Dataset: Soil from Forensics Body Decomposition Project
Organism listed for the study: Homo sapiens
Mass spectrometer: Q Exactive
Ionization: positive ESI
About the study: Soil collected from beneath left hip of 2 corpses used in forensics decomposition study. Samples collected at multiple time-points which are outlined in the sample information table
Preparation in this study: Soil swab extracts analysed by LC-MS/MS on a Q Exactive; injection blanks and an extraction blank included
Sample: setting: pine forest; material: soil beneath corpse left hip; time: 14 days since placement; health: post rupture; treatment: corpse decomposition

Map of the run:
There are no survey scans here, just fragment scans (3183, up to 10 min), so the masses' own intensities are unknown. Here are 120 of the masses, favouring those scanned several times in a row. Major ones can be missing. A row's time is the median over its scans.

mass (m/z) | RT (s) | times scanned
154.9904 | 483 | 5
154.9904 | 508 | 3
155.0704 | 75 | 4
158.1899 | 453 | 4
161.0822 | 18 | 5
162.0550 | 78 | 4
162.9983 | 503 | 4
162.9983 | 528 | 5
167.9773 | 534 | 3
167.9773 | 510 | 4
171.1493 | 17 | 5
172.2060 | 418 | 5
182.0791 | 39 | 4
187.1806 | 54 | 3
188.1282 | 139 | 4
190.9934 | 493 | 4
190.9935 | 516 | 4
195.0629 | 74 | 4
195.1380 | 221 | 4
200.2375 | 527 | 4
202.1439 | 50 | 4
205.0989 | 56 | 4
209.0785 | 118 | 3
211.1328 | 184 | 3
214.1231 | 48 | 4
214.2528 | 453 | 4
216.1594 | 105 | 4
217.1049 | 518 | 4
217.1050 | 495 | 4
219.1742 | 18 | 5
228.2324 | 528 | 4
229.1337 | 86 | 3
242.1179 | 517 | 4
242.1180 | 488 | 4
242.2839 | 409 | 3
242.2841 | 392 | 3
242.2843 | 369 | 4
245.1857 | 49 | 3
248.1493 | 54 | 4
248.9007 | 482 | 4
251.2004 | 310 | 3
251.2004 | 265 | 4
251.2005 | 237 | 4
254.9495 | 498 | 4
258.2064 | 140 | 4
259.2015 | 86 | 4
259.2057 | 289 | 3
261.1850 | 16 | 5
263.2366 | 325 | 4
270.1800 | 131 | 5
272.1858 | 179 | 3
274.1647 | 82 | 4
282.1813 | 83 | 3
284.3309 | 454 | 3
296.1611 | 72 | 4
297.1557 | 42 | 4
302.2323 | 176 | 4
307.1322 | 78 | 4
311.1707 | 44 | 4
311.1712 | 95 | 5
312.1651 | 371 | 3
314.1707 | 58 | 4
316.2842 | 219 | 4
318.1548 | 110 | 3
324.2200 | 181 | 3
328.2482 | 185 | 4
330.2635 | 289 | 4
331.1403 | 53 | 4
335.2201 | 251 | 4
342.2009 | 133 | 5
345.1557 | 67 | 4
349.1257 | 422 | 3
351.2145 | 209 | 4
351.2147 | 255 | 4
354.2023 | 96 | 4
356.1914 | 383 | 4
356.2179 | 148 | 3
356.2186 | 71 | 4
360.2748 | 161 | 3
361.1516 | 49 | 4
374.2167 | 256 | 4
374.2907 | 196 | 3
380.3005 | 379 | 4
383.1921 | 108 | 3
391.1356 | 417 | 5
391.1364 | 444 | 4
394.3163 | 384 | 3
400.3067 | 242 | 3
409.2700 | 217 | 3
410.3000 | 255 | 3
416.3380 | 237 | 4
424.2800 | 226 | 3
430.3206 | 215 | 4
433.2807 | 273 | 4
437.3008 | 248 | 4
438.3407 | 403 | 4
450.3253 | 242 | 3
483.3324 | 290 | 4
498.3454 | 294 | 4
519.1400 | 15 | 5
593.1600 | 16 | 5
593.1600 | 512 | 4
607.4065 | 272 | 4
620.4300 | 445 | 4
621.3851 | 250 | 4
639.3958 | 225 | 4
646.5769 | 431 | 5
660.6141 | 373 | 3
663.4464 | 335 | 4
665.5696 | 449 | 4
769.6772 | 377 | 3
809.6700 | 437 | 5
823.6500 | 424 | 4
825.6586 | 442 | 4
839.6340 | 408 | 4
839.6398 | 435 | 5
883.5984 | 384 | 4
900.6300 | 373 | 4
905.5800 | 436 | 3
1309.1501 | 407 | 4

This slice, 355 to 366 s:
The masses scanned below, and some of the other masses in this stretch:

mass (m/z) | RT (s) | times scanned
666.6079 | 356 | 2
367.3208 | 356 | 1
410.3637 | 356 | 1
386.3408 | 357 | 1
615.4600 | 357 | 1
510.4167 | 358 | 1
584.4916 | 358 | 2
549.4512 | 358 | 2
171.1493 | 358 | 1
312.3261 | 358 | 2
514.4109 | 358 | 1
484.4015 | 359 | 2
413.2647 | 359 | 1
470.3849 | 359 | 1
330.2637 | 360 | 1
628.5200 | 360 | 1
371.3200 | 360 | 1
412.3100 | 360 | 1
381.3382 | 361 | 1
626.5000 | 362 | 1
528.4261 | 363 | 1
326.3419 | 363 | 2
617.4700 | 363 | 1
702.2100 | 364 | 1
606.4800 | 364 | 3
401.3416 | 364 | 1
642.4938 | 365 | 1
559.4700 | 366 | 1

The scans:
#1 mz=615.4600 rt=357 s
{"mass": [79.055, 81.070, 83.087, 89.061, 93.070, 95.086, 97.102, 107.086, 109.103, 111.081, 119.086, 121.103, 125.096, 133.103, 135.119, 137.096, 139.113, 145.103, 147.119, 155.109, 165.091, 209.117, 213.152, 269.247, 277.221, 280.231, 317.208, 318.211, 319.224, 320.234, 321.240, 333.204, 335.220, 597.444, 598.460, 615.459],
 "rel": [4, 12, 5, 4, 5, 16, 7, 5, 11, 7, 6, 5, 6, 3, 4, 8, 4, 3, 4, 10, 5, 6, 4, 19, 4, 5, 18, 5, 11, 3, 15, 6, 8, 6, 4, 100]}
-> The ion is C36H64NaO6+. Another ion of the same compound would help confirm this. (p = 0.92).
Fragment ions:
- 81.070 C6H9+
- 93.070 C7H9+
- 95.086 C7H11+
- 97.102 C7H13+
- 107.086 C8H11+
- 111.081 C7H11O+
- 119.086 C9H11+
- 137.096 C9H13O+
- 165.091 C10H13O2+
- 209.117 C12H17O3+
- 269.247 C17H33O2+
- 317.208 C18H30NaO3+
- 319.224 C18H32NaO3+
- 321.240 C18H34NaO3+
- 333.204 C18H30NaO4+
- 335.220 C18H32NaO4+
- 598.460 C36H63NaO5+•
- 615.459 C36H64NaO6+ precursor

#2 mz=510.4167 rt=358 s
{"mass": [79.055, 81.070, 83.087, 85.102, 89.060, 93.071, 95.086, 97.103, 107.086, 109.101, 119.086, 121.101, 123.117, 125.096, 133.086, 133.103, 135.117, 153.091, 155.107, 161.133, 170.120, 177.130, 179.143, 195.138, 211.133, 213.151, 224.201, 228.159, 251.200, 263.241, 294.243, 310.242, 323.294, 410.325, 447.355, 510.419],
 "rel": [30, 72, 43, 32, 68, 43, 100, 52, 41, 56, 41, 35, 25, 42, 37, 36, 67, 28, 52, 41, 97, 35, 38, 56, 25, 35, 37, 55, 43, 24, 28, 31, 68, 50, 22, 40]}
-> Fragments with one fitting formula: 161.133 C12H17+, 135.117 C10H15+, 123.117 C9H15+, 119.086 C9H11+, 109.101 C8H13+, 107.086 C8H11+, 95.086 C7H11+, 89.060 C4H9O2+, 85.102 C6H13+, 81.070 C6H9+, 79.055 C6H7+. Often a marker: 89.060 (polyethylene glycol unit); isomers are possible.

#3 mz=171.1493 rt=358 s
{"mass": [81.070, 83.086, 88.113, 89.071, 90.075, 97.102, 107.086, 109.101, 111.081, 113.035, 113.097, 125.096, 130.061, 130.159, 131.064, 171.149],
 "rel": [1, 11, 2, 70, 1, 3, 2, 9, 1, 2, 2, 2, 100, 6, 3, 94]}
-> Ion C9H19N2O+, likely [M+H]+ of C9H18N2O; structure open.

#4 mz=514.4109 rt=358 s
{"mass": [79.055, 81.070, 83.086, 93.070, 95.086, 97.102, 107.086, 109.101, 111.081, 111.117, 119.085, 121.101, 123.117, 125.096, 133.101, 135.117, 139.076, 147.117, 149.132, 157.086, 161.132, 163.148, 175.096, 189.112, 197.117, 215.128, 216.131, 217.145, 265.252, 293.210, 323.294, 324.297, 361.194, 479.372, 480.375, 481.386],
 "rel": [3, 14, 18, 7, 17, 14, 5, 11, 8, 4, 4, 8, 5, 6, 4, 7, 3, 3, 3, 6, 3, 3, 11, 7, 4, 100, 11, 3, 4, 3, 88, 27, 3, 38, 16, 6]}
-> Ion C29H56NO6+, likely [M+NH4]+ of C29H52O6; structure open. (p = 1.00). Likely class: Fatty Acyls.
Fragment ions:
- 81.070 C6H9+
- 83.086 C6H11+
- 93.070 C7H9+
- 95.086 C7H11+
- 97.102 C7H13+
- 107.086 C8H11+
- 109.101 C8H13+
- 111.081 C7H11O+
- 119.085 C9H11+
- 123.117 C9H15+
- 135.117 C10H15+
- 157.086 C8H13O3+
- 175.096 C8H15O4+
- 189.112 C9H17O4+
- 215.128 C11H19O4+
- 323.294 C21H39O2+
- 479.372 C29H51O5+

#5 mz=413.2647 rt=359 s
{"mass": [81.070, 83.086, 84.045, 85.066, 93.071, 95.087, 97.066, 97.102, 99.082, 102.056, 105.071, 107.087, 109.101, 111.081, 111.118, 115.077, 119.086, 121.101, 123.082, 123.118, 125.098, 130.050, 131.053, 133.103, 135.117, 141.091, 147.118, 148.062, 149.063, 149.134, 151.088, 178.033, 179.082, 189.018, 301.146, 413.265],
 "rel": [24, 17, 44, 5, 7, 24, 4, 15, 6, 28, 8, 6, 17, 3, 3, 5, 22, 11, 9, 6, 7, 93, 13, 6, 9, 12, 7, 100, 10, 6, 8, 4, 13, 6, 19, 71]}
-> Best ion formula, uncertain: C21H37N2O6+. (p = 0.63).
Fragment ions:
- 81.070 C6H9+
- 83.086 C6H11+
- 84.045 C4H6NO+
- 97.066 C6H9O+
- 97.102 C7H13+
- 109.101 C8H13+
- 119.086 C9H11+
- 130.050 C5H8NO3+
- 135.117 C10H15+
- 141.091 C8H13O2+
- 179.082 C9H11N2O2+
- 413.265 C21H37N2O6+ precursor

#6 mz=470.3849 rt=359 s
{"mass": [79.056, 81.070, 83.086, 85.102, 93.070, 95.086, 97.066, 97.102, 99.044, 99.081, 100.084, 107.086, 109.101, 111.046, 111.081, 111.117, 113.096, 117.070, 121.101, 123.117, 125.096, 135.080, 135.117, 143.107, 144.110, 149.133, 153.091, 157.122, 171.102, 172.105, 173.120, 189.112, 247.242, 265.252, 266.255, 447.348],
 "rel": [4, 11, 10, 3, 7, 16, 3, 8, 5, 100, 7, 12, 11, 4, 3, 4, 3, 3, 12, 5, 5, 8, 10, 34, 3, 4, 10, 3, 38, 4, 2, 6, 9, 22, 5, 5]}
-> Tentative formulas, best first: C27H52NO5+ 0.73. If C27H52NO5+: assigned ions: 265.252 C18H33O+, 247.242 C18H31+, 189.112 C9H17O4+, 171.102 C9H15O3+, 153.091 C9H13O2+, 149.133 C11H17+, 143.107 C8H15O2+, 135.117 C10H15+, 135.080 C9H11O+, 123.117 C9H15+, 111.117 C8H15+, 109.101 C8H13+, 107.086 C8H11+, 99.081 C6H11O+, 99.044 C5H7O2+, 97.102 C7H13+, 95.086 C7H11+, 93.070 C7H9+, 83.086 C6H11+, 81.070 C6H9+.

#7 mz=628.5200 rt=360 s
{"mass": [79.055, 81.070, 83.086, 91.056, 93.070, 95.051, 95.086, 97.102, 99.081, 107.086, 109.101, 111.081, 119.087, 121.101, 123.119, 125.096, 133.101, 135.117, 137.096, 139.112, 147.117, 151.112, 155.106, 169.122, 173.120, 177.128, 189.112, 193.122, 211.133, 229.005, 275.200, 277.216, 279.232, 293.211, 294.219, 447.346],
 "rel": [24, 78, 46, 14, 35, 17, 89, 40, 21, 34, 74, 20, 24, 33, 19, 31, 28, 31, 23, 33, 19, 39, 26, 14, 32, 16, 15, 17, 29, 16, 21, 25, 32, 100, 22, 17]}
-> Fragments with one fitting formula: 169.122 C10H17O2+, 147.117 C11H15+, 137.096 C9H13O+, 135.117 C10H15+, 111.081 C7H11O+, 109.101 C8H13+, 107.086 C8H11+, 99.081 C6H11O+, 97.102 C7H13+, 95.086 C7H11+, 93.070 C7H9+, 83.086 C6H11+, 81.070 C6H9+, 79.055 C6H7+.

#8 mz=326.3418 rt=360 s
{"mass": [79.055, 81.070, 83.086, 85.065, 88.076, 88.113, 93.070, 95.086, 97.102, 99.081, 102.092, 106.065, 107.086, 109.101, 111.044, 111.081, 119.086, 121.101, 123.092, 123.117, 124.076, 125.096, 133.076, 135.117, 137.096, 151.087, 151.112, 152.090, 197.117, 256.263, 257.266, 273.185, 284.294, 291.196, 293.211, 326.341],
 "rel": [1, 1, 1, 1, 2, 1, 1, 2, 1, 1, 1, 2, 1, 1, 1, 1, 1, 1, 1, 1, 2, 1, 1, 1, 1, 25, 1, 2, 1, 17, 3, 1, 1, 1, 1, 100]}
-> Best ion formula, uncertain: C21H44NO+. A better scan would help confirm this.

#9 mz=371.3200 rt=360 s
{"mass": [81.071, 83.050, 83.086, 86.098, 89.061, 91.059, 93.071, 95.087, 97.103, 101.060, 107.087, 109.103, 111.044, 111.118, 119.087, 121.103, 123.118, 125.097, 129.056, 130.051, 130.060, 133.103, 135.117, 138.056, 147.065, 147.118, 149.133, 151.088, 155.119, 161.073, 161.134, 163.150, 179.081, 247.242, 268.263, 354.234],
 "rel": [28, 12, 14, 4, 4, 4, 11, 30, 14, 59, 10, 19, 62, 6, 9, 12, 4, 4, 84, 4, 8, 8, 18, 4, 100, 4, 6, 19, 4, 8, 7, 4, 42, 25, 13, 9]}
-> Fragments with one fitting formula: 149.133 C11H17+, 135.117 C10H15+, 111.118 C8H15+, 111.044 C6H7O2+, 101.060 C5H9O2+, 83.086 C6H11+, 81.071 C6H9+.

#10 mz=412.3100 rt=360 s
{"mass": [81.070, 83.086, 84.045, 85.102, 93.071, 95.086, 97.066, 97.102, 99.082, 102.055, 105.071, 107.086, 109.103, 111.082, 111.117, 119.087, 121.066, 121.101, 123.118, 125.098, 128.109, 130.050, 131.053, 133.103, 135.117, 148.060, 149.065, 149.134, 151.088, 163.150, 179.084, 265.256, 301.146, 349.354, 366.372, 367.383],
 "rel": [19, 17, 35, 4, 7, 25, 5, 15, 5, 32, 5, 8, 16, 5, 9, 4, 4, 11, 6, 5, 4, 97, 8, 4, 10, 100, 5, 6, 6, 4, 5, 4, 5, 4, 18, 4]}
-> Fragments with one fitting formula: 135.117 C10H15+, 130.050 C5H8NO3+, 111.117 C8H15+, 107.086 C8H11+, 102.055 C4H8NO2+, 97.102 C7H13+, 95.086 C7H11+, 84.045 C4H6NO+, 83.086 C6H11+, 81.070 C6H9+. Often a marker: 84.045 (glutamate or glutamine fragment); isomers are possible.

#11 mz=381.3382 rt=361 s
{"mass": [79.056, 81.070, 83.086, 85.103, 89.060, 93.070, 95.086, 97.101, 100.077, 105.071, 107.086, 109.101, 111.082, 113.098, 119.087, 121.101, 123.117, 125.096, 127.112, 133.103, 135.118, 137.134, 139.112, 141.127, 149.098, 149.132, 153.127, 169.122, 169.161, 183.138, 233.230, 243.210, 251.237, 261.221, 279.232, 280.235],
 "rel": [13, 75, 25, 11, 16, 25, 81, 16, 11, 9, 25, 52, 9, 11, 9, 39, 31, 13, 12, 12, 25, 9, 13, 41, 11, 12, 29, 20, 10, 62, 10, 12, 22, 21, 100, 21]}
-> Fragments with one fitting formula: 169.122 C10H17O2+, 153.127 C10H17O+, 149.132 C11H17+, 127.112 C8H15O+, 123.117 C9H15+, 109.101 C8H13+, 107.086 C8H11+, 97.101 C7H13+, 95.086 C7H11+, 93.070 C7H9+, 89.060 C4H9O2+, 83.086 C6H11+, 81.070 C6H9+. Often a marker: 89.060 (polyethylene glycol unit); isomers are possible.

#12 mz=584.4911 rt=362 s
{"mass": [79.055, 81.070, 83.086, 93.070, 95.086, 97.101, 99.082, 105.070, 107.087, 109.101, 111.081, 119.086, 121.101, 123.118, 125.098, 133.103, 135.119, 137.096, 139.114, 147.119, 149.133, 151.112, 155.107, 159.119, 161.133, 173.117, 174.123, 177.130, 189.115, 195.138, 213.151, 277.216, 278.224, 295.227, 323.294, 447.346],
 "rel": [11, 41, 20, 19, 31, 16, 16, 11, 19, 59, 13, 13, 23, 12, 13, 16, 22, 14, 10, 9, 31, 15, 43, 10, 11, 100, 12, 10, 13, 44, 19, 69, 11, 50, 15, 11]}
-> Best ion formula, uncertain: C34H66NO6+. (p = 0.54).
Fragment ions:
- 81.070 C6H9+
- 83.086 C6H11+
- 93.070 C7H9+
- 95.086 C7H11+
- 97.101 C7H13+
- 105.070 C8H9+
- 109.101 C8H13+
- 111.081 C7H11O+
- 119.086 C9H11+
- 137.096 C9H13O+
- 149.133 C11H17+
- 151.112 C10H15O+
- 155.107 C9H15O2+
- 161.133 C12H17+
- 173.117 C9H17O3+
- 189.115 C12H15NO+•
- 195.138 C12H19O2+
- 213.151 C15H19N+•
- 277.216 C18H29O2+
- 278.224 C18H30O2+•
- 295.227 C18H31O3+
- 323.294 C21H39O2+

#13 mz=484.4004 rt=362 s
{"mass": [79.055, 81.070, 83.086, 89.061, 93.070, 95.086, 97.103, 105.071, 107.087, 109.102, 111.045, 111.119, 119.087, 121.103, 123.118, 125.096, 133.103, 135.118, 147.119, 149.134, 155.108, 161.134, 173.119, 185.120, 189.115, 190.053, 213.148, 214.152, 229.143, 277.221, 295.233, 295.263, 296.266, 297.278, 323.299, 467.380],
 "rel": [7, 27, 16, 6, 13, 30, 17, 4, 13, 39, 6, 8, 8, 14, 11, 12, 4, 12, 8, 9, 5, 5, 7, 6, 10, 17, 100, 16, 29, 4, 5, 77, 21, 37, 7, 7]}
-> Ion C28H54NO5+, likely [M+NH4]+ of C28H50O5; structure open. (p = 0.80).
Fragment ions:
- 81.070 C6H9+
- 83.086 C6H11+
- 93.070 C7H9+
- 95.086 C7H11+
- 109.102 C8H13+
- 111.045 C6H7O2+
- 155.108 C9H15O2+
- 161.134 C12H17+
- 213.148 C12H21O3+
- 229.143 C12H21O4+
- 295.263 C19H35O2+
- 297.278 C19H37O2+

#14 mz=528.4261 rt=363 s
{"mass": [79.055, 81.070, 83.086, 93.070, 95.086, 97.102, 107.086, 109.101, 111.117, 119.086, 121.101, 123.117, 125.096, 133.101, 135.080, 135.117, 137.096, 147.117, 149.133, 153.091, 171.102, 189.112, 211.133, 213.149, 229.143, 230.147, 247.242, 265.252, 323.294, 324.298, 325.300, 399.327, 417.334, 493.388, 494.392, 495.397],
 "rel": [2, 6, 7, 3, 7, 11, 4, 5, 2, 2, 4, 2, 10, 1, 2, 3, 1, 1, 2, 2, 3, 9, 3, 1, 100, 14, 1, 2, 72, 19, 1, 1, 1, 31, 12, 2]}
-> Best ion formula, uncertain: C30H58NO6+. (p = 0.76).
Fragment ions:
- 81.070 C6H9+
- 83.086 C6H11+
- 95.086 C7H11+
- 97.102 C7H13+
- 109.101 C8H13+
- 189.112 C9H17O4+
- 229.143 C12H21O4+
- 323.294 C21H39O2+
- 493.388 C30H53O5+

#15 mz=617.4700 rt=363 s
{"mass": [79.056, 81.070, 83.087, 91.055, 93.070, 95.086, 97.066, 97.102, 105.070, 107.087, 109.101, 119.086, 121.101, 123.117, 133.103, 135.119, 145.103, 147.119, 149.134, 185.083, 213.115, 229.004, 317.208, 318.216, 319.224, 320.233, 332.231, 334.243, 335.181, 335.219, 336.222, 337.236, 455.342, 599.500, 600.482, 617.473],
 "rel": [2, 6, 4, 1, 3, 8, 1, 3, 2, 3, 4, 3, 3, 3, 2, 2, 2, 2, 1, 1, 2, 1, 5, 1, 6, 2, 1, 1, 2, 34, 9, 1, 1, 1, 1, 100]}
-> Fragments with one fitting formula: 123.117 C9H15+, 119.086 C9H11+, 109.101 C8H13+, 105.070 C8H9+, 97.102 C7H13+, 95.086 C7H11+, 93.070 C7H9+, 81.070 C6H9+.

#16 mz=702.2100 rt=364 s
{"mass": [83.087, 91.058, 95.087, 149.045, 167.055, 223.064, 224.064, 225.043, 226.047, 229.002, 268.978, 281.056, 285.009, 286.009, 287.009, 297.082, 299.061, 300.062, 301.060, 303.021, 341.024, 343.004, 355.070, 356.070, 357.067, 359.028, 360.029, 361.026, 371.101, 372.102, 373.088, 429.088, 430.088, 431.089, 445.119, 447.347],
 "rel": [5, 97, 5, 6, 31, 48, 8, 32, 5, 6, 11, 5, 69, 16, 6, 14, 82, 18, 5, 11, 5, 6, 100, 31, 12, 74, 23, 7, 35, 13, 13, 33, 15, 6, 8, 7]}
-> Likely siloxane background ion. (p = 0.95)

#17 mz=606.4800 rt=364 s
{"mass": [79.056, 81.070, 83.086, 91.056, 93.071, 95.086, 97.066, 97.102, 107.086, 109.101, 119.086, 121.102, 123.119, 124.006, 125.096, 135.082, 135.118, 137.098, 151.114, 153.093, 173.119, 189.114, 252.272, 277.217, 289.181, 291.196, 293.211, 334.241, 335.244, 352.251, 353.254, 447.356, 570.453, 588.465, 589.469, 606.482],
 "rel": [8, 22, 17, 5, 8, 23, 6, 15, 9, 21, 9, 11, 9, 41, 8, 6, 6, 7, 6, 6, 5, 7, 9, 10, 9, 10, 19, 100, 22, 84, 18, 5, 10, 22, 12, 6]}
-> Fragments with one fitting formula: 119.086 C9H11+, 109.101 C8H13+, 107.086 C8H11+, 97.102 C7H13+, 95.086 C7H11+, 83.086 C6H11+, 81.070 C6H9+.

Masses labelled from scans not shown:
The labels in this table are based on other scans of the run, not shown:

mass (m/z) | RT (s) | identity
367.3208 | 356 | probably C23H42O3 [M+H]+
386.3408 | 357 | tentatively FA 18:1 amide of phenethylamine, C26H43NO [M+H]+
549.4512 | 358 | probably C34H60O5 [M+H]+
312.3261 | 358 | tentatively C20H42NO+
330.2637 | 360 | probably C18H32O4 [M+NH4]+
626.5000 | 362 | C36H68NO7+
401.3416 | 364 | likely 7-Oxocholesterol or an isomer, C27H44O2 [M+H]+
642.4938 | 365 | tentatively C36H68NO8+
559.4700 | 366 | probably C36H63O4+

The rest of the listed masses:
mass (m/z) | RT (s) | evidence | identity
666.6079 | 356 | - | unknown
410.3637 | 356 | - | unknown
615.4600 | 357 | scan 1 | probably C36H64NaO6+
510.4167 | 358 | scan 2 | unknown
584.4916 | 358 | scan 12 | tentatively C34H66NO6+
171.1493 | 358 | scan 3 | probably C9H18N2O [M+H]+
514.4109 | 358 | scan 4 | probably C29H52O6 [M+NH4]+
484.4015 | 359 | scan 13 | probably C28H50O5 [M+NH4]+
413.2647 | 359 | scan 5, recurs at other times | tentatively C21H37N2O6+ (perhaps background, or a peak's tail)
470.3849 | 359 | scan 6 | unknown
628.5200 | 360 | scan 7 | unknown
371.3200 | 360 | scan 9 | unknown
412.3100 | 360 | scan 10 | unknown
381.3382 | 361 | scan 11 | unknown
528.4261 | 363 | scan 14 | tentatively C30H58NO6+
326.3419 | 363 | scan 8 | tentatively C21H44NO+
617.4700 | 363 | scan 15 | unknown
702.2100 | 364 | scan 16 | probably a siloxane background ion
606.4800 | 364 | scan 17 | unknown